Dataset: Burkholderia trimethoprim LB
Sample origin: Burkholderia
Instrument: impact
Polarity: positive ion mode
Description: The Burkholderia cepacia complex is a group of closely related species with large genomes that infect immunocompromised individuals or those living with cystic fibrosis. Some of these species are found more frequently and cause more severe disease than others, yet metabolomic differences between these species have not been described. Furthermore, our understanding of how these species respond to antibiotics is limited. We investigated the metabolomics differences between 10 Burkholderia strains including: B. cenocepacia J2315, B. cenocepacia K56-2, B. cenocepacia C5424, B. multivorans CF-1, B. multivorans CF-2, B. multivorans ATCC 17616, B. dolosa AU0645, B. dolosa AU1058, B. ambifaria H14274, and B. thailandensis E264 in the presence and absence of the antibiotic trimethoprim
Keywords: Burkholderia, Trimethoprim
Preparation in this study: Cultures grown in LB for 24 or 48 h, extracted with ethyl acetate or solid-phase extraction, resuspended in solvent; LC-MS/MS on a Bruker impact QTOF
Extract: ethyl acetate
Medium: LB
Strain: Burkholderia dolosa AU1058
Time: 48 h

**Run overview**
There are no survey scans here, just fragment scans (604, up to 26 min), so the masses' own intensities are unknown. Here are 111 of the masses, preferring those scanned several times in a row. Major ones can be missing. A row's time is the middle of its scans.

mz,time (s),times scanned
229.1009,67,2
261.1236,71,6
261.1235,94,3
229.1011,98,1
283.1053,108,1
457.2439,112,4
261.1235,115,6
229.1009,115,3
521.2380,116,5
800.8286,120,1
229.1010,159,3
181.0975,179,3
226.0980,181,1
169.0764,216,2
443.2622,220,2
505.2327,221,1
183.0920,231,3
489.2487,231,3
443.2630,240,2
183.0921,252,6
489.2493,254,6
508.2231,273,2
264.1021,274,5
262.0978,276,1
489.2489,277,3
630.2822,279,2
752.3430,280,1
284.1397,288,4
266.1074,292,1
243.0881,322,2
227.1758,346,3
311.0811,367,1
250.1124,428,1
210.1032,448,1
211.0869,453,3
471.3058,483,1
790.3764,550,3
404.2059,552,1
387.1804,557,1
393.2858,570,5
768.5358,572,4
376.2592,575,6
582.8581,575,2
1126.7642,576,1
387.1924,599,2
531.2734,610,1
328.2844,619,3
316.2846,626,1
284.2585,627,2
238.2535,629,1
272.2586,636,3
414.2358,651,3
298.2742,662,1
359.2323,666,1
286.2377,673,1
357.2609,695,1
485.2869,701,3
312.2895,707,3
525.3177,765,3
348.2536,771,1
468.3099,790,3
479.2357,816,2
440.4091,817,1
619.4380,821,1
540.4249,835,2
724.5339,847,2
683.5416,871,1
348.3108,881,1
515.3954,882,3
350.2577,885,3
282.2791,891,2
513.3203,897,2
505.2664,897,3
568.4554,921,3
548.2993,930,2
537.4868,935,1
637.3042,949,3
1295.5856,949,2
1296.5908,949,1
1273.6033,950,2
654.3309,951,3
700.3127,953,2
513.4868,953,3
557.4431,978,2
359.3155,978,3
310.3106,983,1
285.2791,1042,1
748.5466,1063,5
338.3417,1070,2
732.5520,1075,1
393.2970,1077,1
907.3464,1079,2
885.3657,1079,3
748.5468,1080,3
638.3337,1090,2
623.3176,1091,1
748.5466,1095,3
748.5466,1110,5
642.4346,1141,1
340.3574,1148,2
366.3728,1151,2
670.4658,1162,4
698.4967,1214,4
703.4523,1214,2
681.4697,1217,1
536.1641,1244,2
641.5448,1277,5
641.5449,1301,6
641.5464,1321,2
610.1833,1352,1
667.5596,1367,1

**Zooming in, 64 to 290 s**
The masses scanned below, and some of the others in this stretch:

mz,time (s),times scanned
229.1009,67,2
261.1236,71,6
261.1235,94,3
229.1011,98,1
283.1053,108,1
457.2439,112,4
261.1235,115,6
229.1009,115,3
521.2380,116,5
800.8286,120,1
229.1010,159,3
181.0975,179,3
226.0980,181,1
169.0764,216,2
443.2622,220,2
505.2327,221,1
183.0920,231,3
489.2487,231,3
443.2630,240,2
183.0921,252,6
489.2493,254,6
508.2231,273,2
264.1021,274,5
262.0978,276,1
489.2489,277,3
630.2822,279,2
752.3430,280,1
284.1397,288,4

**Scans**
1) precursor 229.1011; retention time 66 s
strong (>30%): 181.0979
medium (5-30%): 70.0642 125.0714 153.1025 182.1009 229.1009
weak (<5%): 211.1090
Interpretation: Tentatively cyclo(methionylpropyl), CSCCC1NC(=O)C2CCCN2C1=O or a related isomer (C10H16N2O2S, [M+H]+). Estimated probability 0.60.
Peak assignments:
  229.1009 C10H17N2O2S+ (precursor)
  181.0979 C9H13N2O2+ (loss of CH4S)
  153.1025 C8H13N2O+ (loss of C2H4OS)
  125.0714 C6H9N2O+

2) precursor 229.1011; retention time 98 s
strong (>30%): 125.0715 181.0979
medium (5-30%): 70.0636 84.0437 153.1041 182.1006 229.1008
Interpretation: Tentatively cyclo(methionylpropyl), CSCCC1NC(=O)C2CCCN2C1=O or a related isomer (C10H16N2O2S, [M+H]+). Estimated probability 0.60.
Peak assignments:
  229.1008 C10H17N2O2S+ (precursor)
  181.0979 C9H13N2O2+ (loss of CH4S)
  125.0715 C6H9N2O+
  84.0437 C4H6NO+

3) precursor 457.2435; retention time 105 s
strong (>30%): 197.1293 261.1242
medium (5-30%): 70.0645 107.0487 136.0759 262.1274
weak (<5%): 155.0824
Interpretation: Tentatively Mabetailiamide, CC(C)C1NC(=O)C2CCCN2C(=O)C(Cc2ccc(O)cc2)NC(=O)C2CCCN2C1=O or a related isomer (C24H32N4O5, [M+H]+). Estimated probability 0.60. Class: Carboxylic acids and derivatives.
Peak assignments:
  261.1242 C14H17N2O3+
  197.1293 C10H17N2O2+
  155.0824 C7H11N2O2+
  136.0759 C8H10NO+
  107.0487 C7H7O+
  70.0645 C4H8N+

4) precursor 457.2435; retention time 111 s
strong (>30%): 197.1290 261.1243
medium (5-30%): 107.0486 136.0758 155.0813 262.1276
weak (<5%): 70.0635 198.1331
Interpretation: Tentatively Mabetailiamide, CC(C)C1NC(=O)C2CCCN2C(=O)C(Cc2ccc(O)cc2)NC(=O)C2CCCN2C1=O or a related isomer (C24H32N4O5, [M+H]+). Estimated probability 0.60. Class: Carboxylic acids and derivatives.
Peak assignments:
  261.1243 C14H17N2O3+
  197.1290 C10H17N2O2+
  155.0813 C7H11N2O2+
  136.0758 C8H10NO+
  107.0486 C7H7O+

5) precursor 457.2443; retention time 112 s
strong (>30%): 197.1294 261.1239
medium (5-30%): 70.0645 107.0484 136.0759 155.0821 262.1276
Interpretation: Tentatively Mabetailiamide, CC(C)C1NC(=O)C2CCCN2C(=O)C(Cc2ccc(O)cc2)NC(=O)C2CCCN2C1=O or a related isomer (C24H32N4O5, [M+H]+). Estimated probability 0.60. Class: Carboxylic acids and derivatives.
Peak assignments:
  261.1239 C14H17N2O3+
  197.1294 C10H17N2O2+
  155.0821 C7H11N2O2+
  136.0759 C8H10NO+
  70.0645 C4H8N+

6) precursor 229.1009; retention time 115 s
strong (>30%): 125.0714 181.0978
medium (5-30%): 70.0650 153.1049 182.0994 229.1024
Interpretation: Tentatively cyclo(methionylpropyl), CSCCC1NC(=O)C2CCCN2C1=O or a related isomer (C10H16N2O2S, [M+H]+). Estimated probability 0.60.
Peak assignments:
  229.1024 C10H17N2O2S+ (precursor)
  181.0978 C9H13N2O2+ (loss of CH4S)
  125.0714 C6H9N2O+
  70.0650 C4H8N+

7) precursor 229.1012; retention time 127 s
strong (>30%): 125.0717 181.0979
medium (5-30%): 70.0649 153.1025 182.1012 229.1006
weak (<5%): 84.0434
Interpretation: Tentatively cyclo(methionylpropyl), CSCCC1NC(=O)C2CCCN2C1=O or a related isomer (C10H16N2O2S, [M+H]+). Estimated probability 0.60.
Peak assignments:
  229.1006 C10H17N2O2S+ (precursor)
  181.0979 C9H13N2O2+ (loss of CH4S)
  153.1025 C8H13N2O+ (loss of C2H4OS)
  125.0717 C6H9N2O+
  70.0649 C4H8N+

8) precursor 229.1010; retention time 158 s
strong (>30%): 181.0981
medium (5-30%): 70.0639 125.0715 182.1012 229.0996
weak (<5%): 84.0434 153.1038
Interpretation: Tentatively cyclo(methionylpropyl), CSCCC1NC(=O)C2CCCN2C1=O or a related isomer (C10H16N2O2S, [M+H]+). Estimated probability 0.60.
Peak assignments:
  229.0996 C10H17N2O2S+ (precursor)
  181.0981 C9H13N2O2+ (loss of CH4S)
  125.0715 C6H9N2O+

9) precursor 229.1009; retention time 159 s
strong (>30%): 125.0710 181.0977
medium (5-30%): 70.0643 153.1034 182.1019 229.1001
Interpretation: Tentatively cyclo(methionylpropyl), CSCCC1NC(=O)C2CCCN2C1=O or a related isomer (C10H16N2O2S, [M+H]+). Estimated probability 0.60.
Peak assignments:
  229.1001 C10H17N2O2S+ (precursor)
  181.0977 C9H13N2O2+ (loss of CH4S)
  153.1034 C8H13N2O+ (loss of C2H4OS)
  125.0710 C6H9N2O+
  70.0643 C4H8N+

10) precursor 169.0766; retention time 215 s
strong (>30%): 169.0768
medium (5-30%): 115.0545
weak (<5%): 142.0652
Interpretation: [M+H]+ of C11H8N2; best candidate, uncertain: Norharman, c1ccc2c(c1)[nH]c1cnccc12. Estimated probability 0.54. Class: Indoles and derivatives.
Candidates for C11H8N2 [M+H]+, with the chance of each:
  Norharman, c1ccc2c(c1)[nH]c1cnccc12, p=54%
  5-Carboline, c1ccc2c(c1)[nH]c1ccncc12, p=4%
  other, p=42%
Peak assignments:
  169.0768 C11H9N2+ (precursor)
  142.0652 C10H8N+ (loss of HCN)
  115.0545 C9H7+ (loss of C2H2N2)

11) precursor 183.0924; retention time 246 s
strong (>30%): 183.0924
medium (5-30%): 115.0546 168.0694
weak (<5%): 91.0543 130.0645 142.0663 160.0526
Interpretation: [M+H]+ of C12H10N2, probably Harman, Cc1nccc2c1[nH]c1ccccc12. Estimated probability 0.81. Class: Harmala alkaloids. A better scan would help confirm this.
Candidates for C12H10N2 [M+H]+, with the chance of each:
  Harman, Cc1nccc2c1[nH]c1ccccc12, p=81%
  other, p=19%
Peak assignments:
  183.0924 C12H11N2+ (precursor)
  168.0694 C11H8N2+•
  142.0663 C10H8N+ (loss of C2H3N)
  130.0645 C9H8N+ (loss of C3H3N)
  115.0546 C9H7+ (loss of C3H4N2)
  91.0543 C7H7+ (loss of C5H4N2)

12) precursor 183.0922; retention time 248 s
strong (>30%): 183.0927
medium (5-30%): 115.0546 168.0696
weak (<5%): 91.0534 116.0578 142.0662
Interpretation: [M+H]+ of C12H10N2, probably Harman, Cc1nccc2c1[nH]c1ccccc12. A better scan would help confirm this. Estimated probability 0.79.
Candidates for C12H10N2 [M+H]+, with the chance of each:
  Harman, Cc1nccc2c1[nH]c1ccccc12, p=79%
  other, p=21%
Peak assignments:
  183.0927 C12H11N2+ (precursor)
  142.0662 C10H8N+ (loss of C2H3N)
  115.0546 C9H7+ (loss of C3H4N2)
  91.0534 C7H7+ (loss of C5H4N2)

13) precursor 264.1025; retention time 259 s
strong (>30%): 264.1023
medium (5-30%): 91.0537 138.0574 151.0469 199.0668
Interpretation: Tentative composition C17H14NO2+. A better scan would help confirm this.

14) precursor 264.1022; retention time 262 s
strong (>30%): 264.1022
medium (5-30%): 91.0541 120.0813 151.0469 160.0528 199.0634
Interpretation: Tentative composition C17H14NO2+. A better scan would help confirm this. Estimated probability 0.74.
Peak assignments:
  264.1022 C17H14NO2+ (precursor)
  199.0634 C12H9NO2+•
  160.0528 C10H8O2+•
  91.0541 C7H7+

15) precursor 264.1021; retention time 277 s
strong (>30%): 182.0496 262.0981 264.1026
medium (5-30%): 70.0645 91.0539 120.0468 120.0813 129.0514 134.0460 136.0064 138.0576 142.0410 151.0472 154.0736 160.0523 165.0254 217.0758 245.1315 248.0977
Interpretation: Low-mass fragments fit 91.0539 C7H7+. Formula: undetermined. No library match.

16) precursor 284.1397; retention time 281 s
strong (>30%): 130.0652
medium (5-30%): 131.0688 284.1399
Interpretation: [M+H]+ of C16H17N3O2; probably cyclo(L-Trp-L-Pro), O=C1NC(Cc2c[nH]c3ccccc23)C(=O)N2CCCC12 or a near isomer. Estimated probability 0.79.
Peak assignments:
  284.1399 C16H18N3O2+ (precursor)
  130.0652 C9H8N+

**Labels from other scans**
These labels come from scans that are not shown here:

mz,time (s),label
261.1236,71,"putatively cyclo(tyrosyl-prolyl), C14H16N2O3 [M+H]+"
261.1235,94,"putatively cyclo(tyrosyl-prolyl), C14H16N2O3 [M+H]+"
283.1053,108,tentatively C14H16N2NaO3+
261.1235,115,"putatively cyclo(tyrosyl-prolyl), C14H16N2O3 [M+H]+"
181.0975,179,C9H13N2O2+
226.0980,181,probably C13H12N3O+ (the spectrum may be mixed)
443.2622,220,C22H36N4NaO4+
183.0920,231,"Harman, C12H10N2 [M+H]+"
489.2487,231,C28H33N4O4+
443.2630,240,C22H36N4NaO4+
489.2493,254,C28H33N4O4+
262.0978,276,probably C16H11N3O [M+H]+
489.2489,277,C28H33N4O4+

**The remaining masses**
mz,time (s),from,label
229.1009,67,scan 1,"tentatively cyclo(methionylpropyl) or an isomer, C10H16N2O2S [M+H]+"
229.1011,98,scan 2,"tentatively cyclo(methionylpropyl) or an isomer, C10H16N2O2S [M+H]+"
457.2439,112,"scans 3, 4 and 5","tentatively Mabetailiamide or an isomer, C24H32N4O5 [M+H]+"
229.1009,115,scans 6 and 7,"tentatively cyclo(methionylpropyl) or an isomer, C10H16N2O2S [M+H]+"
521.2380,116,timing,probably [2M+H]+ of the molecule that gives 261.1235 (putatively cyclo(tyrosyl-prolyl))
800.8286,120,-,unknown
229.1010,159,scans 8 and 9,"tentatively cyclo(methionylpropyl) or an isomer, C10H16N2O2S [M+H]+"
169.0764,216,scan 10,"tentatively Norharman, C11H8N2 [M+H]+"
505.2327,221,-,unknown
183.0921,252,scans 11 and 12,"likely Harman, C12H10N2 [M+H]+"
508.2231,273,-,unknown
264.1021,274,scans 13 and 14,tentatively C17H14NO2+
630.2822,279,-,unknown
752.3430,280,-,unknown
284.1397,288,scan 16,"likely cyclo(L-Trp-L-Pro) or an isomer, C16H17N3O2 [M+H]+"

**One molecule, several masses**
- At 115 s, 2 masses probably come from one molecule, putatively cyclo(tyrosyl-prolyl) (C14H16N2O3): 261.1235 [M+H]+ and 521.2380 [2M+H]+.